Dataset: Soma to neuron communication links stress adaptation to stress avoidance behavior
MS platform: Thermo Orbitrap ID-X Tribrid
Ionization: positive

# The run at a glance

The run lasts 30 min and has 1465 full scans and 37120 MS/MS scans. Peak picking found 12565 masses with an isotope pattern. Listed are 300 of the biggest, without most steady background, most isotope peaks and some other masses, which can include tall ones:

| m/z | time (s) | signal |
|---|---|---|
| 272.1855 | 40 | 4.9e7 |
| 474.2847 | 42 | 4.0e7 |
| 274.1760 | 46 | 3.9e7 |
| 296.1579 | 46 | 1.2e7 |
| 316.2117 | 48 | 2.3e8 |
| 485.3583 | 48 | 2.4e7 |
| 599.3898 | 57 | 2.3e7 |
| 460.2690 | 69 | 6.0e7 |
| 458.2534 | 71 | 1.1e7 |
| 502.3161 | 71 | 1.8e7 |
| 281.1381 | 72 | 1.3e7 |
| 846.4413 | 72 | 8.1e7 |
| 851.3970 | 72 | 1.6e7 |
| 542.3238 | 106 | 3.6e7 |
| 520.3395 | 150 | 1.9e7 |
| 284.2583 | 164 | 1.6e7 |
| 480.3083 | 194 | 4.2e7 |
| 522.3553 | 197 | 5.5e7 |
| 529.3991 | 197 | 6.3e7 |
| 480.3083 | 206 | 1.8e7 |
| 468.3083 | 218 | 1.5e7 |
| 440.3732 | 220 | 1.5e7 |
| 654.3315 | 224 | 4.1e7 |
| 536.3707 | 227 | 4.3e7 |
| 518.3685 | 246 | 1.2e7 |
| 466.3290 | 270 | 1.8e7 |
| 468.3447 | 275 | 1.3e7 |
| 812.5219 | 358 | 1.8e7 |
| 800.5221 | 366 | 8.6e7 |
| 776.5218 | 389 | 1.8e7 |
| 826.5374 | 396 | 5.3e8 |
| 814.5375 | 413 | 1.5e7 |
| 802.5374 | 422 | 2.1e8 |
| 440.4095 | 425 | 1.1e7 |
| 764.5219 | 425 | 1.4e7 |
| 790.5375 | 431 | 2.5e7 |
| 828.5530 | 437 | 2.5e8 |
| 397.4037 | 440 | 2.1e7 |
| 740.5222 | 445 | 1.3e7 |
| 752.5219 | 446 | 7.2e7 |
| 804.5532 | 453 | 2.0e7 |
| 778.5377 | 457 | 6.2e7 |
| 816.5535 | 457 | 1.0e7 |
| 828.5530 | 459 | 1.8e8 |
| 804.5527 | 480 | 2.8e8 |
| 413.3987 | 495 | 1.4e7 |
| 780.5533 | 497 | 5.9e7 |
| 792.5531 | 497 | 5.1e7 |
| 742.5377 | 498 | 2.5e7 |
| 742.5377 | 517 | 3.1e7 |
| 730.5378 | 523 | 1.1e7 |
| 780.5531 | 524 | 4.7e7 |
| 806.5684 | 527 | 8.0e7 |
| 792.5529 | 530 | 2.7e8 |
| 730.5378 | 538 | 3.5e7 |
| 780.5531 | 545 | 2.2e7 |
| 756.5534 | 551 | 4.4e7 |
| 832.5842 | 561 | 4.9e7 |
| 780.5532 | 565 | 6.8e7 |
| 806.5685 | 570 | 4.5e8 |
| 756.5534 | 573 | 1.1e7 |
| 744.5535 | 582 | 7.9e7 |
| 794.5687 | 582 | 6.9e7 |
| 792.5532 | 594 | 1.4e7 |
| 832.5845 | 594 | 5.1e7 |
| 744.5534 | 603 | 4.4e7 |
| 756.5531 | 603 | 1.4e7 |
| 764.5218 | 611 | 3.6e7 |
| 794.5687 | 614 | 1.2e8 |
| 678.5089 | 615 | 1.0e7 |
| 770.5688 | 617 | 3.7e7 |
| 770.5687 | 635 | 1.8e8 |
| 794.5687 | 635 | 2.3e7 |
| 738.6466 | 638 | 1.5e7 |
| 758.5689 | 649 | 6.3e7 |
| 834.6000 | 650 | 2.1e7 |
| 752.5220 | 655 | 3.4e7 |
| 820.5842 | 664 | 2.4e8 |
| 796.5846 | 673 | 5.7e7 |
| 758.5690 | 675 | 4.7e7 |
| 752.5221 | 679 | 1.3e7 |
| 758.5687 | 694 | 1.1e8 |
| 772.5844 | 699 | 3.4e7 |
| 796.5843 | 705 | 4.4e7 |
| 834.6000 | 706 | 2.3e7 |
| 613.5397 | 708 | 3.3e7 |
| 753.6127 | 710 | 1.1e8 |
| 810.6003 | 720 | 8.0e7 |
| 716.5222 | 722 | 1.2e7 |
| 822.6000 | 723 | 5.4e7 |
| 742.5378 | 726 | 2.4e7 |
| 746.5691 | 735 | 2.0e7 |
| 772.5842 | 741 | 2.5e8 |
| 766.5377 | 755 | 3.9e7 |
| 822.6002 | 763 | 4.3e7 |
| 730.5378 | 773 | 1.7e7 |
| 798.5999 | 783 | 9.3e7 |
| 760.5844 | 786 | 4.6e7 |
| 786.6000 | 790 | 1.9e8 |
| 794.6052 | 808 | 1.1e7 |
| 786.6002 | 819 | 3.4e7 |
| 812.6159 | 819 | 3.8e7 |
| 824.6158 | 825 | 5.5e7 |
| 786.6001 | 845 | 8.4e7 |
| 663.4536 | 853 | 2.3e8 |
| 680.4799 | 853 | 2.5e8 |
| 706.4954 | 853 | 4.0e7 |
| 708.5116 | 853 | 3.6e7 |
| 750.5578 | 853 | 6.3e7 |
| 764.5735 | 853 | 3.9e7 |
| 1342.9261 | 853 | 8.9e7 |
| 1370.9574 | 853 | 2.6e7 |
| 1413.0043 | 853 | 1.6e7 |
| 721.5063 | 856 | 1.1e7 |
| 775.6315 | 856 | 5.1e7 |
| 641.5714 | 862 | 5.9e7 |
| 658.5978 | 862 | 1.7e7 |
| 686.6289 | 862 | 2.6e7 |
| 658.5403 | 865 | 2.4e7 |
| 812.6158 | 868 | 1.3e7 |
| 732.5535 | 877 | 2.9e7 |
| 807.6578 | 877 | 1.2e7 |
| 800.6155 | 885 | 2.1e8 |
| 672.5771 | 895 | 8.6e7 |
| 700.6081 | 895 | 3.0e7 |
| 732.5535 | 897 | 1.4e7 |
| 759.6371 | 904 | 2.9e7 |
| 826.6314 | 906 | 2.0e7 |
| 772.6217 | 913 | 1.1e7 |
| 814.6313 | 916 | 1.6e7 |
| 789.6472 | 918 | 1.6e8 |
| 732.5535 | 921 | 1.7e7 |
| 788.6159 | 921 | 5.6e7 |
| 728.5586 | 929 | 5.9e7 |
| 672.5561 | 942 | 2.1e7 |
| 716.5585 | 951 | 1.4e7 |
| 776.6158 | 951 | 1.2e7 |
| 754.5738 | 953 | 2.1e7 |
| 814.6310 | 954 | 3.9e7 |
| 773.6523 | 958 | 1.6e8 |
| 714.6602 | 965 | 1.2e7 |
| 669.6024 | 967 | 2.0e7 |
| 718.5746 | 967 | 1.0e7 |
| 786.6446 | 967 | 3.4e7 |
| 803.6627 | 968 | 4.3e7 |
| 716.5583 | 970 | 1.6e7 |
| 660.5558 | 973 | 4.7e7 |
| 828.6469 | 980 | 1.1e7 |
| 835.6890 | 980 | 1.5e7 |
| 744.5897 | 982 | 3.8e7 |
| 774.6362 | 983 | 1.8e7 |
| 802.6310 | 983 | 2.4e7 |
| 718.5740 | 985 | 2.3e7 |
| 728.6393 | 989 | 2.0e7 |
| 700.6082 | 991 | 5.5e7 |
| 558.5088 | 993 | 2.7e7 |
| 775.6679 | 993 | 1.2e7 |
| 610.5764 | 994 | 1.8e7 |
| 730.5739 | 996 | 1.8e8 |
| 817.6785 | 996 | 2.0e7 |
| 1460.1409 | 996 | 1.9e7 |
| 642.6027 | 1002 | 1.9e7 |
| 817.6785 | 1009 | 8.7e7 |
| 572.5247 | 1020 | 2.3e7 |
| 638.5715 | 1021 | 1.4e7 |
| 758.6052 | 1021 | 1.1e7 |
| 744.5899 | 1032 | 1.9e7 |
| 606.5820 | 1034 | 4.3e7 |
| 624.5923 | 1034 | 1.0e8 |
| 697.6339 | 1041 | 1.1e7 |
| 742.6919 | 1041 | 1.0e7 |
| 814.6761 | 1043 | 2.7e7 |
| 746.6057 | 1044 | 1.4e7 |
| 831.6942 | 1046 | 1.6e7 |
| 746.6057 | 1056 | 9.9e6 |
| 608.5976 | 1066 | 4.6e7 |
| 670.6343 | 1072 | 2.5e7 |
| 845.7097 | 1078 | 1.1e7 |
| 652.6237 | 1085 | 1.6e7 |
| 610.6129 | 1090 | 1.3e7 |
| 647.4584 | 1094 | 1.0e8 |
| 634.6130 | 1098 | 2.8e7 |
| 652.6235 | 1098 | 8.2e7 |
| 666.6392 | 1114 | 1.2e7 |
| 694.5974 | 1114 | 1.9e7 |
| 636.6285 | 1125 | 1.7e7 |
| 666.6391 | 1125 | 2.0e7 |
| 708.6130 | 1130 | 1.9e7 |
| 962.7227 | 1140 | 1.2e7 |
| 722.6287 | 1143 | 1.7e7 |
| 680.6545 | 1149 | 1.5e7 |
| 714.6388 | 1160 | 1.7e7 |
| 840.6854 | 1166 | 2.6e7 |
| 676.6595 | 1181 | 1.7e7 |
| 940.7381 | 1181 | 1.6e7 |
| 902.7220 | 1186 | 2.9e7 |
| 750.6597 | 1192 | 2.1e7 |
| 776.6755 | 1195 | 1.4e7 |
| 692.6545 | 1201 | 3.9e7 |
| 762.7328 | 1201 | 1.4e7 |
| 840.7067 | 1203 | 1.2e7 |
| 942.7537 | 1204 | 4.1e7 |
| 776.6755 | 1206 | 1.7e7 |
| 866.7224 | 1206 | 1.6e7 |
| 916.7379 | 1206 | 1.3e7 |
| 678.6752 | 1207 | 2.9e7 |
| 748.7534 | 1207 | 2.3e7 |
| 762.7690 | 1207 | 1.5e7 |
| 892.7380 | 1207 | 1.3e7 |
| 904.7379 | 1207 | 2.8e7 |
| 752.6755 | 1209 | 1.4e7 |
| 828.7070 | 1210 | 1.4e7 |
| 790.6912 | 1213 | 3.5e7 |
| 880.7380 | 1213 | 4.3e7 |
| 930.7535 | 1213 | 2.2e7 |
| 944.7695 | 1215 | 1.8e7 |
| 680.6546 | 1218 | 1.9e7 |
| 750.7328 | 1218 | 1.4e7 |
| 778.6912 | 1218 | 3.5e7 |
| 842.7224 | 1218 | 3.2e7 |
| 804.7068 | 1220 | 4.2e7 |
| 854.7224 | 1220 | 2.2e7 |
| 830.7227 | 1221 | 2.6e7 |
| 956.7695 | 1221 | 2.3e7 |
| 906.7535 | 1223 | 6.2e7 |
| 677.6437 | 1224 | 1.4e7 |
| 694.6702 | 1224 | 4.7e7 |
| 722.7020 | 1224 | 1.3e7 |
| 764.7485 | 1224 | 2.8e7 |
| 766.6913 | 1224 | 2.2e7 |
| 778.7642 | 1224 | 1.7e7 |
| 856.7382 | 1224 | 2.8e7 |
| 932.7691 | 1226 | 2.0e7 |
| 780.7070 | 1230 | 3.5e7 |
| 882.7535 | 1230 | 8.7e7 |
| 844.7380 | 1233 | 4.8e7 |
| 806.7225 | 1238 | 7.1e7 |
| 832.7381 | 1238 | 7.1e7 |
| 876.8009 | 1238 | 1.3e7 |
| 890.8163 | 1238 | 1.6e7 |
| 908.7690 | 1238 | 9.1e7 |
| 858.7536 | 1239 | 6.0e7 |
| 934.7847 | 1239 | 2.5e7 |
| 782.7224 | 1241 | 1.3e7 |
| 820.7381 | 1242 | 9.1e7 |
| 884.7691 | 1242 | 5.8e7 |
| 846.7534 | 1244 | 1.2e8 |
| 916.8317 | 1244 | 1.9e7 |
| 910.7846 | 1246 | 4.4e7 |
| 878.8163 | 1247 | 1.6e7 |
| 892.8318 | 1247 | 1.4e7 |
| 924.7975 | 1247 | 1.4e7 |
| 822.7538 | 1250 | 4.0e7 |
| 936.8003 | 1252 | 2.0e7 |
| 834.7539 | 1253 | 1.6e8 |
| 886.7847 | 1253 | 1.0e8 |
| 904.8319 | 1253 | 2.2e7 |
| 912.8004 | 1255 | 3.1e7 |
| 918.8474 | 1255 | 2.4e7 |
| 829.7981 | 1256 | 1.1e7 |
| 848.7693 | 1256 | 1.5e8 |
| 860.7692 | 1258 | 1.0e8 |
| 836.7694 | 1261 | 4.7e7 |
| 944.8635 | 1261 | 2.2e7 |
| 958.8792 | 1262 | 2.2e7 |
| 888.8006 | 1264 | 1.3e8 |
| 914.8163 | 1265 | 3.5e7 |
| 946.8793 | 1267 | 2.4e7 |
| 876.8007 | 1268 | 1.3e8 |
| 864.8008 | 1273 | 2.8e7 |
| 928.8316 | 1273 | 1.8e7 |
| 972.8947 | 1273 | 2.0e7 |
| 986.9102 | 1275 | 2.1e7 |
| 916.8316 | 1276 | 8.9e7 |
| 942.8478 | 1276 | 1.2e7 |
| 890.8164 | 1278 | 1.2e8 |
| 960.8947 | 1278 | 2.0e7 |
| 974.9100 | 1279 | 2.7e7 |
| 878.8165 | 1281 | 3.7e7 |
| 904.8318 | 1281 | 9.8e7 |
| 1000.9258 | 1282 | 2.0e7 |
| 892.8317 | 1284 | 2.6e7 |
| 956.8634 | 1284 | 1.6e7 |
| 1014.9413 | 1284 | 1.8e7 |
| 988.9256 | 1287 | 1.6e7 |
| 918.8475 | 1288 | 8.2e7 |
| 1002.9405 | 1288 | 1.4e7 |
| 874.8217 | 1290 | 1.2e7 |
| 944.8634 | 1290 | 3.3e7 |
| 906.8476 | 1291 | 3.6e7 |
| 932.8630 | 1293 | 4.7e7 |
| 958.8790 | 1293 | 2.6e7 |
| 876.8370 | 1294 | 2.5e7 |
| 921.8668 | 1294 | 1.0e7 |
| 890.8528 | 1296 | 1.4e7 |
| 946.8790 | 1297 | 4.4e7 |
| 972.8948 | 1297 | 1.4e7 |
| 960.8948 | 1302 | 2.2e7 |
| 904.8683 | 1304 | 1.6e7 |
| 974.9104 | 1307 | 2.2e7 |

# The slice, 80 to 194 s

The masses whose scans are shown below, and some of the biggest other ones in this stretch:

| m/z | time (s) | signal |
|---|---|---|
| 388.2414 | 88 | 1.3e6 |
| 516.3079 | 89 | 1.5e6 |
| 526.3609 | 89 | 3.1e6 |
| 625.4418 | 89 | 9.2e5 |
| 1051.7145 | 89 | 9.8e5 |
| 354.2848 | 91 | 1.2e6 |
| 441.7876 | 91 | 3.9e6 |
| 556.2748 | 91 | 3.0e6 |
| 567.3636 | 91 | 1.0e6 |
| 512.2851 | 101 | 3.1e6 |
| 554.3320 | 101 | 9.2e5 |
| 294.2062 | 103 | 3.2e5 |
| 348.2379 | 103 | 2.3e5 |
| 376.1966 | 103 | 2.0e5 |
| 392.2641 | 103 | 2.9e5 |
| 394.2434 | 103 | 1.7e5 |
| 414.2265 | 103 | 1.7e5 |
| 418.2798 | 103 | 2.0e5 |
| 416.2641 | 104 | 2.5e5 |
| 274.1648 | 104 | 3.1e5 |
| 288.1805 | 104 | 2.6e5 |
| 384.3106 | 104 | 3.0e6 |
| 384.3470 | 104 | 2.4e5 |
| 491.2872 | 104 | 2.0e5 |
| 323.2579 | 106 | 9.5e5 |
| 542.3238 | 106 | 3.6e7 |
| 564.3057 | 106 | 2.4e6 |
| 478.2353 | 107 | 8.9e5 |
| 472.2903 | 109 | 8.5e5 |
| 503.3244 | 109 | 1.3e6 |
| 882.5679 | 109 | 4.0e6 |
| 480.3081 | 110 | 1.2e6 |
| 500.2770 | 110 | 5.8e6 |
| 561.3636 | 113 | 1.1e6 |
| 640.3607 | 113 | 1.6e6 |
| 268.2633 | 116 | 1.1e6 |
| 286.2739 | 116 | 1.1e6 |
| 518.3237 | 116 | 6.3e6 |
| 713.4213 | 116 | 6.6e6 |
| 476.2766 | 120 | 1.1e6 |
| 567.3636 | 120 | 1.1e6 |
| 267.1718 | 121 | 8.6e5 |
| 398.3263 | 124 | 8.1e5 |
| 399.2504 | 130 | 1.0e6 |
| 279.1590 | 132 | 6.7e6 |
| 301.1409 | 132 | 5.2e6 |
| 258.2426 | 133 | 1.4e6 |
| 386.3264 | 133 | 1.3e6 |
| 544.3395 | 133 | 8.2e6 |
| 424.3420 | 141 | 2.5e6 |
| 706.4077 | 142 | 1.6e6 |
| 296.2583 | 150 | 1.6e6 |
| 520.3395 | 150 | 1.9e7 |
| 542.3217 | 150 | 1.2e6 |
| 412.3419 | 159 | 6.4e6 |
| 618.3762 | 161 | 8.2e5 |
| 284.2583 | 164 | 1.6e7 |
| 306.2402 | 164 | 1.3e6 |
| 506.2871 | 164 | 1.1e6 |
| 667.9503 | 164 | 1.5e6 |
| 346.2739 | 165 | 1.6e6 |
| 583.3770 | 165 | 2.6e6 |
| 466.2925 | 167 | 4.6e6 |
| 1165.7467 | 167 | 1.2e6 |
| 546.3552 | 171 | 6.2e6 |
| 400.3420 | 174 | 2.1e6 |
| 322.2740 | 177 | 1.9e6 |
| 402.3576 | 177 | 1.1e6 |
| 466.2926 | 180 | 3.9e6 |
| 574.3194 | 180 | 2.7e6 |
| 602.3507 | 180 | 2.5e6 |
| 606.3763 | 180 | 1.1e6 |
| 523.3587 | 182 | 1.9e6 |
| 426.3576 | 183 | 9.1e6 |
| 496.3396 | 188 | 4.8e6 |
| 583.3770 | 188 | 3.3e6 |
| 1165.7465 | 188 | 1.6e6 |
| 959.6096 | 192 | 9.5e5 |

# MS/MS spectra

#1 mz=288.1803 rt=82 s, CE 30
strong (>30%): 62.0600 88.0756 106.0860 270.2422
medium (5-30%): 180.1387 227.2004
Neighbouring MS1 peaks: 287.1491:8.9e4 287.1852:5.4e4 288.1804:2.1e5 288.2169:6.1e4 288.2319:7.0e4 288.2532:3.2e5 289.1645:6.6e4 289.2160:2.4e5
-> Best ion formula, uncertain: C14H26NO5+. The spectrum may be mixed.
Fragment ions:
  180.1387 C11H18NO+
  106.0860 C4H12NO2+
  88.0756 C4H10NO+
  62.0600 C2H8NO+

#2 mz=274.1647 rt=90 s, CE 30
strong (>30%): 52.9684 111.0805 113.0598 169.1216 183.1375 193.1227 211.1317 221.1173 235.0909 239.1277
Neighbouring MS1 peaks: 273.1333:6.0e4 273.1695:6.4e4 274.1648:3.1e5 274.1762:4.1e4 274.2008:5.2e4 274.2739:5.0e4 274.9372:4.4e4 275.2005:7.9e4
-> C13H24NO5+; most likely C13H20O5 as [M+NH4]+. No structure assigned.
Fragment ions:
  239.1277 C13H19O4+
  221.1173 C13H17O3+
  211.1317 C12H19O3+
  193.1227 C12H17O2+
  183.1375 C11H19O2+
  169.1216 C10H17O2+
  113.0598 C6H9O2+
  111.0805 C7H11O+

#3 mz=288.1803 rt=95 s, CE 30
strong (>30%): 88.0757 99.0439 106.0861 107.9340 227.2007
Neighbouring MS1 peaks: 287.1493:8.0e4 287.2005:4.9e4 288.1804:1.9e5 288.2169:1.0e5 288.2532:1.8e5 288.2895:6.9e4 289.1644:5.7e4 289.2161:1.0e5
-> The ion is C14H26NO5+. This scan alone may not settle the call. The spectrum may be mixed.
Fragment ions:
  106.0861 C4H12NO2+
  99.0439 C5H7O2+
  88.0757 C4H10NO+

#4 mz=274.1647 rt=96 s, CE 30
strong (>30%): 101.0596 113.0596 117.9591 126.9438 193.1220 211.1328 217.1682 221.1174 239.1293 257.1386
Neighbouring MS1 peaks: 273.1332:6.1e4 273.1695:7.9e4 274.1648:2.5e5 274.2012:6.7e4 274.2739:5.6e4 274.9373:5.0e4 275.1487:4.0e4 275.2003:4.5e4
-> C13H24NO5+; most likely C13H20O5 as [M+NH4]+. No structure assigned.
Fragment ions:
  257.1386 C13H21O5+
  221.1174 C13H17O3+
  211.1328 C12H19O3+
  193.1220 C12H17O2+
  113.0596 C6H9O2+
  101.0596 C5H9O2+

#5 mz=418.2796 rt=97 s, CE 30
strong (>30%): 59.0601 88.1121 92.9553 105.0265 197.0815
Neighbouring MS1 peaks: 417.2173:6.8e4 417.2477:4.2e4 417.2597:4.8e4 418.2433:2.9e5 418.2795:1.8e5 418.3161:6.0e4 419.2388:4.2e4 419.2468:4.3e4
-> The ion is C21H40NO7+. This scan alone may not settle the call. Some main peaks are unassigned, so the spectrum may be mixed. The spectrum may be mixed.

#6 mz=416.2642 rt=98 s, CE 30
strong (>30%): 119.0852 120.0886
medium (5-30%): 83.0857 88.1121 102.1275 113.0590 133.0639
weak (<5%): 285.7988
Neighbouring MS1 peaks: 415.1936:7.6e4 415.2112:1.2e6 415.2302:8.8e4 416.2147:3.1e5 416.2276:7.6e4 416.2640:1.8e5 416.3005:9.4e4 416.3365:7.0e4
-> Small ions: 119.0852 C9H11+, 113.0590 C6H9O2+, 102.1275 C6H16N+, 88.1121 C5H14N+, 83.0857 C6H11+. No confident formula. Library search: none. The spectrum may be mixed.

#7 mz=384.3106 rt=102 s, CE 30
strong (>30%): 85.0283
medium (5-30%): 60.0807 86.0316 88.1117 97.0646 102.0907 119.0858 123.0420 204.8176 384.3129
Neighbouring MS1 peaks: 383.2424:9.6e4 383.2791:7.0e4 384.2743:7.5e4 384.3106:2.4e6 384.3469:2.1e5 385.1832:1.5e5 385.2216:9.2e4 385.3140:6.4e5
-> The ion is C22H42NO4+. Likely class: Fatty Acyls.
Fragment ions:
  384.3129 C22H42NO4+ (precursor)
  119.0858 C9H11+
  102.0907 C5H12NO+
  97.0646 C6H9O+
  88.1117 C5H14N+
  85.0283 C4H5O2+
  60.0807 C3H10N+

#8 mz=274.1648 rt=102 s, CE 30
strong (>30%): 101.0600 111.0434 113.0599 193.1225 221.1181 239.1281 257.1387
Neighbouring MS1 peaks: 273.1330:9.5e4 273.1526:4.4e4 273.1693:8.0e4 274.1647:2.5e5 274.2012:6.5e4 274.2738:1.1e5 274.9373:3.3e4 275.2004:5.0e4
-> C13H24NO5+; most likely C13H20O5 as [M+NH4]+. No structure assigned.
Fragment ions:
  257.1387 C13H21O5+
  239.1281 C13H19O4+
  193.1225 C12H17O2+
  113.0599 C6H9O2+
  111.0434 C6H7O2+
  101.0600 C5H9O2+
Structure candidates for C13H20O5 [M+NH4]+, most likely first:
  CC1CC(C)(C2OC(=O)C(C)C(O)C2C)OC1=O: 0.19
  CC(=O)C1(C)CC2(O)CC(C)(C(C)=O)OC2(C)O1: 0.08
  other: 0.73

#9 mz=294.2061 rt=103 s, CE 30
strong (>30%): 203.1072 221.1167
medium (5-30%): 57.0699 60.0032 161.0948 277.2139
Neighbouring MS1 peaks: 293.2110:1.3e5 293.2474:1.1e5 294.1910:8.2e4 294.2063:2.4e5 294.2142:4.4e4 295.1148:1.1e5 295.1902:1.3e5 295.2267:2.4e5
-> The ion is C17H28NO3+. This scan alone may not settle the call. The spectrum may be mixed.
Fragment ions:
  221.1167 C13H17O3+
  161.0948 C11H13O+
  57.0699 C4H9+

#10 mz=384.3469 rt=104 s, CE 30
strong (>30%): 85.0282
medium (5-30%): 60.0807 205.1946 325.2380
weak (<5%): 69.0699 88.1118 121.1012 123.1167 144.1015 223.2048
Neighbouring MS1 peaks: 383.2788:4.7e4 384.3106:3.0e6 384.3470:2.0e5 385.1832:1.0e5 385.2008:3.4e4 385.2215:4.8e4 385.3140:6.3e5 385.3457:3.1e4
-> Best ion formula, uncertain: C23H46NO3+. The spectrum may be mixed.
Fragment ions:
  205.1946 C15H25+
  85.0282 C4H5O2+
  60.0807 C3H10N+

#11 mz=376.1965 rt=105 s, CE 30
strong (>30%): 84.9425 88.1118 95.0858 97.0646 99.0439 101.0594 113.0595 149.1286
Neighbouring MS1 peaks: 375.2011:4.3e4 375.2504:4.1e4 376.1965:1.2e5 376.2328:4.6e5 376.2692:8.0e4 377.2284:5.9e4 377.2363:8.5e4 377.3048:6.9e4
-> Best ion formula, uncertain: C17H30NO8+. The spectrum may be mixed.
Fragment ions:
  113.0595 C6H9O2+
  101.0594 C5H9O2+
  99.0439 C5H7O2+
  97.0646 C6H9O+
  95.0858 C7H11+

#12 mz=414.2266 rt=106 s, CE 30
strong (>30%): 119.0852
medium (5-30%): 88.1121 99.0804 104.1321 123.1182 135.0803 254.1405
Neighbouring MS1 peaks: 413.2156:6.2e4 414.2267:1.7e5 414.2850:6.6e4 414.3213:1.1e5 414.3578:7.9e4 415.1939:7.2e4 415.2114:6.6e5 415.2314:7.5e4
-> The ion is C24H32NO5+. This scan alone may not settle the call. The spectrum may be mixed.
Fragment ions:
  135.0803 C9H11O+
  119.0852 C9H11+
  99.0804 C6H11O+

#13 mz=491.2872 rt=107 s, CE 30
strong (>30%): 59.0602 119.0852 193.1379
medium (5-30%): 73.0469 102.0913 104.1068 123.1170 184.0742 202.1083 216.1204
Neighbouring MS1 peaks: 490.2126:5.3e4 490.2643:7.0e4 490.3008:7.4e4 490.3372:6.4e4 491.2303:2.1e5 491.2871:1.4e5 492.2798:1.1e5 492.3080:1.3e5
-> Small ions: 123.1170 C9H15+, 119.0852 C9H11+, 104.1068 C5H14NO+, 102.0913 C5H12NO+, 59.0602 C2H7N2+. No confident formula. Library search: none. The spectrum may be mixed.

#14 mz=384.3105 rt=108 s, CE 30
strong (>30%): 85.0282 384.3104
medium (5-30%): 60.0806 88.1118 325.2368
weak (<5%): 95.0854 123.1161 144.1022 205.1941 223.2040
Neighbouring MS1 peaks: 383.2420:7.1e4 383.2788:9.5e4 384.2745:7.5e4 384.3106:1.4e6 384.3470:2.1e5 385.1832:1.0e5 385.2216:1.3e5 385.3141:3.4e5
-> acylcarnitine; CAR 15:1; C22H41NO4; [M+H]+. The chain is known only by its carbons and double bonds.
Fragment ions:
  384.3104 C22H42NO4+ (precursor)
  325.2368 C19H33O4+
  205.1941 C15H25+
  144.1022 C7H14NO2+
  123.1161 C9H15+
  95.0854 C7H11+
  88.1118 C5H14N+
  85.0282 C4H5O2+
  60.0806 C3H10N+

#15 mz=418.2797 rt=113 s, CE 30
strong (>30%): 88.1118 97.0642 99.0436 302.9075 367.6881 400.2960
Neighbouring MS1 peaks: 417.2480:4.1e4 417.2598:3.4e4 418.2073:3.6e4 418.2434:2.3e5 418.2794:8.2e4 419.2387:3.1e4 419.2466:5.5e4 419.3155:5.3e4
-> Best ion formula, uncertain: C21H40NO7+. This scan alone may not settle the call. The spectrum may be mixed.
Fragment ions:
  99.0436 C5H7O2+
  97.0642 C6H9O+
  88.1118 C5H14N+

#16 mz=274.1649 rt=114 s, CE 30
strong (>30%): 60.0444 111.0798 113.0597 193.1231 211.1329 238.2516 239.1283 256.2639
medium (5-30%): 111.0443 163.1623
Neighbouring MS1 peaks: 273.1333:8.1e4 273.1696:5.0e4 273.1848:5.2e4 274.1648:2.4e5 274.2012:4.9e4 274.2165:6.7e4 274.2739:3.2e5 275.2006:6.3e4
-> The ion is C13H24NO5+. The spectrum may be mixed.

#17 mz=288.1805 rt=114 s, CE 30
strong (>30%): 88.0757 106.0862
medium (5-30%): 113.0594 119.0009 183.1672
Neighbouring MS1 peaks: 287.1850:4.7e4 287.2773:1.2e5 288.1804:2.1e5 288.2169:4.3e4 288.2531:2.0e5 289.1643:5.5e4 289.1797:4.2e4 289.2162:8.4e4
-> The ion is C14H26NO5+.
Fragment ions:
  113.0594 C6H9O2+
  106.0862 C4H12NO2+
  88.0757 C4H10NO+

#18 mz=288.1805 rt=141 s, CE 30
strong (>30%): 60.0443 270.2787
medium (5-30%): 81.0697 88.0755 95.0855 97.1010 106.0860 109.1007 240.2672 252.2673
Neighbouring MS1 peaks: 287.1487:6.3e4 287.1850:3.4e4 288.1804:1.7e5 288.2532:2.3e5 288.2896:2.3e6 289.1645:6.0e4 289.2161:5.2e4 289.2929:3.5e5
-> Best ion formula, uncertain: C14H26NO5+. This scan alone may not settle the call. Some main peaks are unassigned, so the spectrum may be mixed. The spectrum may be mixed.

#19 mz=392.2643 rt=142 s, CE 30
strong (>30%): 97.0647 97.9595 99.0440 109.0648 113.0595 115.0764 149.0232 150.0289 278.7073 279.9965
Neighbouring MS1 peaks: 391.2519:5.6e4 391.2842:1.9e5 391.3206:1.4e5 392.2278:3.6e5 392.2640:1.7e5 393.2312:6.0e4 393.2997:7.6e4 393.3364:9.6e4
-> Best ion formula, uncertain: C19H38NO7+. This ion alone may not settle the call. The spectrum may be mixed.
Fragment ions:
  149.0232 C8H5O3+
  113.0595 C6H9O2+
  109.0648 C7H9O+
  99.0440 C5H7O2+
  97.0647 C6H9O+

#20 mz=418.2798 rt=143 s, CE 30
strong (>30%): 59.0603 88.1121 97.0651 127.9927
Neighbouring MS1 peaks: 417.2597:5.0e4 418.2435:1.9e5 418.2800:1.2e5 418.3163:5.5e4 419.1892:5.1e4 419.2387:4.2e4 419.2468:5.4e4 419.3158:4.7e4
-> Best ion formula, uncertain: C21H40NO7+. The spectrum may be mixed.
Fragment ions:
  97.0651 C6H9O+
  88.1121 C5H14N+

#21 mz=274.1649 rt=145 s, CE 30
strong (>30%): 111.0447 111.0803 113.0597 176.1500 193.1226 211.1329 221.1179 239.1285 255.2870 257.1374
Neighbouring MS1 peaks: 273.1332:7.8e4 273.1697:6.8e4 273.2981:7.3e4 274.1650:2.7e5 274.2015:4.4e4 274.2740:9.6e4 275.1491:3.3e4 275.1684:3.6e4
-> C13H24NO5+; most likely C13H20O5 as [M+NH4]+. No structure assigned.
Fragment ions:
  257.1374 C13H21O5+
  211.1329 C12H19O3+
  193.1226 C12H17O2+
  113.0597 C6H9O2+
  111.0803 C7H11O+
  111.0447 C6H7O2+

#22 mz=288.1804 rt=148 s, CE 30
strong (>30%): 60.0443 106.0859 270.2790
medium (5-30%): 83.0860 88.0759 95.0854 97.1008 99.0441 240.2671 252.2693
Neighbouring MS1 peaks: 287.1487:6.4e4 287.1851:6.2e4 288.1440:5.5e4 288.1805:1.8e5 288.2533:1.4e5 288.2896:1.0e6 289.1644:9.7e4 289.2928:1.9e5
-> Best ion formula, uncertain: C14H26NO5+. This scan alone may not settle the call. The spectrum may be mixed.

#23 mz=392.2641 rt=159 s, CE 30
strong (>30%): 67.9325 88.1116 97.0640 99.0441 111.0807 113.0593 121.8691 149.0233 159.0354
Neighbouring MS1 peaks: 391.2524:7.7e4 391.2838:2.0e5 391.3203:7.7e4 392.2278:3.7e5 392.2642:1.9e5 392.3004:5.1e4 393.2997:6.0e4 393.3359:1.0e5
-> Best ion formula, uncertain: C19H38NO7+. The spectrum may be mixed.
Fragment ions:
  149.0233 C8H5O3+
  113.0593 C6H9O2+
  111.0807 C7H11O+
  99.0441 C5H7O2+
  97.0640 C6H9O+
  88.1116 C5H14N+

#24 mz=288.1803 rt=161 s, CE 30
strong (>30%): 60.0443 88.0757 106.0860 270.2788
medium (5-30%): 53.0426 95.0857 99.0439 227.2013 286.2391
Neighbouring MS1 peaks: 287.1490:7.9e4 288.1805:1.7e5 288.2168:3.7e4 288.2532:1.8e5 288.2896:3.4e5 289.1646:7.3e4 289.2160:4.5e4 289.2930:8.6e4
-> Best ion formula, uncertain: C14H26NO5+. This scan alone may not settle the call. The spectrum may be mixed.
Fragment ions:
  106.0860 C4H12NO2+
  99.0439 C5H7O2+
  95.0857 C7H11+
  88.0757 C4H10NO+
  60.0443 C2H6NO+

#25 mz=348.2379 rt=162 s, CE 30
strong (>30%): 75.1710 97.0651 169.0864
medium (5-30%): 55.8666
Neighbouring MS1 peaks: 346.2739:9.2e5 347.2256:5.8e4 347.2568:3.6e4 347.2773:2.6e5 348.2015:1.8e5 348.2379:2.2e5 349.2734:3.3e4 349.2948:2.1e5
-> Best ion formula, uncertain: C17H34NO6+. This scan alone may not settle the call. The spectrum may be mixed.
Fragment ions:
  169.0864 C9H13O3+
  97.0651 C6H9O+

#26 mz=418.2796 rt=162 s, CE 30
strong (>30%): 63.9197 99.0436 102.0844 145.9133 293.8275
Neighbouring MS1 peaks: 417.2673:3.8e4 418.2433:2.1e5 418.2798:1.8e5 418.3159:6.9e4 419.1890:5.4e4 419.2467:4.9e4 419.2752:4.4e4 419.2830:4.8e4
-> Best ion formula, uncertain: C21H40NO7+. This scan alone may not settle the call. Some main peaks are unassigned, so the spectrum may be mixed. The spectrum may be mixed.

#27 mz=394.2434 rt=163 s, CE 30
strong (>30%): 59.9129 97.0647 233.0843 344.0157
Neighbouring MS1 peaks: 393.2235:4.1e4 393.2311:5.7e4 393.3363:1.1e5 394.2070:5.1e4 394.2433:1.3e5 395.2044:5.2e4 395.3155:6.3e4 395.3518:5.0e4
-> Best ion formula, uncertain: C18H36NO8+. This ion alone may not settle the call. Some main peaks are unassigned, so the spectrum may be mixed. The spectrum may be mixed.

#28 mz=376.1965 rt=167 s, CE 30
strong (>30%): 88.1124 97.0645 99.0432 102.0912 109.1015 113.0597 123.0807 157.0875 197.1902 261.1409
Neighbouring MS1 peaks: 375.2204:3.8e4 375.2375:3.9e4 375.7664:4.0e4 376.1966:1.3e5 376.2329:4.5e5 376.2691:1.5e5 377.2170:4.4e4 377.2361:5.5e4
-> Best ion formula, uncertain: C17H30NO8+. The spectrum may be mixed.
Fragment ions:
  197.1902 C13H25O+
  157.0875 C11H11N+•
  123.0807 C8H11O+
  113.0597 C6H9O2+
  109.1015 C8H13+
  102.0912 C5H12NO+
  99.0432 C5H7O2+
  97.0645 C6H9O+
  88.1124 C5H14N+

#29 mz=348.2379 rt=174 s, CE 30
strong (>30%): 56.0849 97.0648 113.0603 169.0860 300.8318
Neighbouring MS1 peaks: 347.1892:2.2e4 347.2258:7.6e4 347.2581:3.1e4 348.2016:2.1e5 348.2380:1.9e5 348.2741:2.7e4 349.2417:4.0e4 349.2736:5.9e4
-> The ion is C17H34NO6+.
Fragment ions:
  169.0860 C9H13O3+
  113.0603 C6H9O2+
  97.0648 C6H9O+

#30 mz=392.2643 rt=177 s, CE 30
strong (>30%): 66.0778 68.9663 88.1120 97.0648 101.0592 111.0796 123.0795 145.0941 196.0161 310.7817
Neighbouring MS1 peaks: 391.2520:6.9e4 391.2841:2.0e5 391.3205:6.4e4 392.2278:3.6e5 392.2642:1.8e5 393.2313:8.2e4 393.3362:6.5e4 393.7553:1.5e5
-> Best ion formula, uncertain: C19H38NO7+. This ion alone may not settle the call. The spectrum may be mixed.
Fragment ions:
  123.0795 C8H11O+
  111.0796 C7H11O+
  101.0592 C5H9O2+
  97.0648 C6H9O+
  88.1120 C5H14N+

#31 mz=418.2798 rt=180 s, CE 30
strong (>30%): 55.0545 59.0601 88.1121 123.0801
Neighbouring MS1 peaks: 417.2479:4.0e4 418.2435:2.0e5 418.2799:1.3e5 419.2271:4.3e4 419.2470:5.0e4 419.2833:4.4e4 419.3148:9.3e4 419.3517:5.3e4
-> Best ion formula, uncertain: C21H40NO7+. The spectrum may be mixed.
Fragment ions:
  123.0801 C8H11O+
  88.1121 C5H14N+
  55.0545 C4H7+
Structure candidates for C21H36O7 [M+NH4]+, most likely first:
  CC(=O)OCC1OC(OCCCCC(=O)C(C)(C)C)C(C)C(C)C1OC(C)=O: 0.15
  other: 0.85

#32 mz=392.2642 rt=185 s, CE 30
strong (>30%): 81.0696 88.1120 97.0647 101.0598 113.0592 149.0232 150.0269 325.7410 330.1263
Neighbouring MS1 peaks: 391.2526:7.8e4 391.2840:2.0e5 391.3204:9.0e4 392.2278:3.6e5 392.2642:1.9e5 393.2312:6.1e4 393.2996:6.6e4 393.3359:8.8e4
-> Best ion formula, uncertain: C19H38NO7+. The spectrum may be mixed.
Fragment ions:
  149.0232 C8H5O3+
  113.0592 C6H9O2+
  101.0598 C5H9O2+
  97.0647 C6H9O+
  88.1120 C5H14N+
  81.0696 C6H9+

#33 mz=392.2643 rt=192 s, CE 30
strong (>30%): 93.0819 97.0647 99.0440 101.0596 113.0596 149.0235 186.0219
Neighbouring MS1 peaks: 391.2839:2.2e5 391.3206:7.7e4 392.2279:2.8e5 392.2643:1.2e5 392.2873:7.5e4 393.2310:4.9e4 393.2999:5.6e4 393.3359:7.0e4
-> Best ion formula, uncertain: C19H38NO7+. The spectrum may be mixed.
Fragment ions:
  149.0235 C8H5O3+
  113.0596 C6H9O2+
  101.0596 C5H9O2+
  99.0440 C5H7O2+
  97.0647 C6H9O+

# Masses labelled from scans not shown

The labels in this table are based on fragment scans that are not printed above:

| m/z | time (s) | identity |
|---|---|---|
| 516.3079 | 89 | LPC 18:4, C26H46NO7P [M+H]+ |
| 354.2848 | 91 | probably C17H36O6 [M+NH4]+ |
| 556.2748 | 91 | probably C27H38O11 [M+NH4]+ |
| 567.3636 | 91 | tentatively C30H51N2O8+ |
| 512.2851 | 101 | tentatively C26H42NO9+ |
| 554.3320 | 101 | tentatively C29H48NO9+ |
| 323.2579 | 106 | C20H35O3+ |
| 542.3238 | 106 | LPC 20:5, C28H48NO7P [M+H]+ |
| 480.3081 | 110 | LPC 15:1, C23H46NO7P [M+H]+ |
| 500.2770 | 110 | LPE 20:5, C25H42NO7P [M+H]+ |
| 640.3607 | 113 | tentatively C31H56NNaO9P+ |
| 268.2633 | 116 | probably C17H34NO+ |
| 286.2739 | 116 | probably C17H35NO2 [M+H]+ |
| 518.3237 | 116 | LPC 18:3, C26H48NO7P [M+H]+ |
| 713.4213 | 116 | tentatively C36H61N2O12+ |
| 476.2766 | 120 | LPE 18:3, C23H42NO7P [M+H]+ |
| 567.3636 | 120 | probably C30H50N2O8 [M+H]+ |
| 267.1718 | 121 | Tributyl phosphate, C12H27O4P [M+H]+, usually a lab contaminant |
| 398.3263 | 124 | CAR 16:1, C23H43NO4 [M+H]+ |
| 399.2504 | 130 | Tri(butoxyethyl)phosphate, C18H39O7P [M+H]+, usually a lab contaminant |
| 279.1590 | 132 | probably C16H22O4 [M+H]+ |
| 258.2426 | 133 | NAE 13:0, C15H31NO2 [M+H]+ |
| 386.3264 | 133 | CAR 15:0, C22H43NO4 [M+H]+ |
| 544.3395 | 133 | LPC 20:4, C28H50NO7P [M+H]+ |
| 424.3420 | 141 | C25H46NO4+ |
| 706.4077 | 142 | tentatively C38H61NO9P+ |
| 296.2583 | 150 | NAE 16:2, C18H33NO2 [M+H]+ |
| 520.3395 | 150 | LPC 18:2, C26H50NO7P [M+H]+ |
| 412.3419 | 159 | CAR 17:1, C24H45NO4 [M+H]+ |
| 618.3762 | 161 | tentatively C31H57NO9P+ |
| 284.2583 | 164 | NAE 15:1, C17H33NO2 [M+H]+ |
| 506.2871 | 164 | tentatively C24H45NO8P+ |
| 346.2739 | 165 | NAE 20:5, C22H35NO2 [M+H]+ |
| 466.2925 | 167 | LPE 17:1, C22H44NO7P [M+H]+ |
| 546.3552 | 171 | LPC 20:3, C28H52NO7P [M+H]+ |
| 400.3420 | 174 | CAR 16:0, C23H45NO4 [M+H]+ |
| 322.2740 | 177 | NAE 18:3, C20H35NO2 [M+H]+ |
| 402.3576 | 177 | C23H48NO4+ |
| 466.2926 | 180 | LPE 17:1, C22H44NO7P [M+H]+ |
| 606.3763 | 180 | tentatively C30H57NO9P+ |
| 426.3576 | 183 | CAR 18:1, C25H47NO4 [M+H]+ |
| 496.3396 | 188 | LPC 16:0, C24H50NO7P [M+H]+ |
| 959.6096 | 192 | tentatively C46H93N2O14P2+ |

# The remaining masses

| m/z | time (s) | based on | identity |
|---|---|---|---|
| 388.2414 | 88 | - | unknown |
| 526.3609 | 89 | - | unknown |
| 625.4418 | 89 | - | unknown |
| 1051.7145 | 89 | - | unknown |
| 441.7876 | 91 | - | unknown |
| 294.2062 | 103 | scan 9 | probably C17H28NO3+ (the spectrum may be mixed) |
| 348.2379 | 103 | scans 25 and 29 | tentatively C17H34NO6+ (the spectrum may be mixed) |
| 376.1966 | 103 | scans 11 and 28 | tentatively C17H30NO8+ (the spectrum may be mixed) |
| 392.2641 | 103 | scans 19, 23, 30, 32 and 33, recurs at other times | tentatively C19H38NO7+ (the spectrum may be mixed) (perhaps background, or a peak's tail) |
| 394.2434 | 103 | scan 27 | tentatively C18H36NO8+ (the spectrum may be mixed) |
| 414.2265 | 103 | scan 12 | probably C24H32NO5+ (the spectrum may be mixed) |
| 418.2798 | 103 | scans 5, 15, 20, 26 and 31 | probably C21H40NO7+ (the spectrum may be mixed) |
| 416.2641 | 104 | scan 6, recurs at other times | unknown (perhaps background, or a peak's tail) |
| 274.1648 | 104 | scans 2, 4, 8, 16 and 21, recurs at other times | probably C13H20O5 [M+NH4]+ (perhaps background, or a peak's tail) |
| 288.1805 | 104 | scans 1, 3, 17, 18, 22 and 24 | tentatively C14H26NO5+ (the spectrum may be mixed) |
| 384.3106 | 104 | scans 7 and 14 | CAR 15:1, C22H41NO4 [M+H]+ |
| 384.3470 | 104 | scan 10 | tentatively C23H46NO3+ (the spectrum may be mixed) |
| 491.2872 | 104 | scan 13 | unknown |
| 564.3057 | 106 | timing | probably [M+Na]+ of the molecule that gives 542.3238 (LPC 20:5) |
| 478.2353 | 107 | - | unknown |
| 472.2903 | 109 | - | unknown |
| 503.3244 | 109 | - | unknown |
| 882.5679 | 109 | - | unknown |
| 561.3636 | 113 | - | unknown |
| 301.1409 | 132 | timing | probably [M+Na]+ of the molecule that gives 279.1590 (C16H22O4) |
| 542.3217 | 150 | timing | probably [M+Na]+ of the molecule that gives 520.3395 (LPC 18:2) |
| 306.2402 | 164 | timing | probably [M+Na]+ of the molecule that gives 284.2583 (NAE 15:1) |
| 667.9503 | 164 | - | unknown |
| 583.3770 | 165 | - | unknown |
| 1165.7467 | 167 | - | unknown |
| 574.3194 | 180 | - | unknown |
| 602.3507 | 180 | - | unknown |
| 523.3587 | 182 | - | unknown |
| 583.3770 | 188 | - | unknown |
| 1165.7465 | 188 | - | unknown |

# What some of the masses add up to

- At 106 s, 2 masses probably come from one molecule, LPC 20:5 (C28H48NO7P): 542.3238 [M+H]+ and 564.3057 [M+Na]+.
- At 132 s, 2 masses probably come from one molecule, C16H22O4: 279.1590 [M+H]+ and 301.1409 [M+Na]+.
- At 150 s, 2 masses probably come from one molecule, LPC 18:2 (C26H50NO7P): 520.3395 [M+H]+ and 542.3217 [M+Na]+.
- At 164 s, 2 masses probably come from one molecule, NAE 15:1 (C17H33NO2): 284.2583 [M+H]+ and 306.2402 [M+Na]+.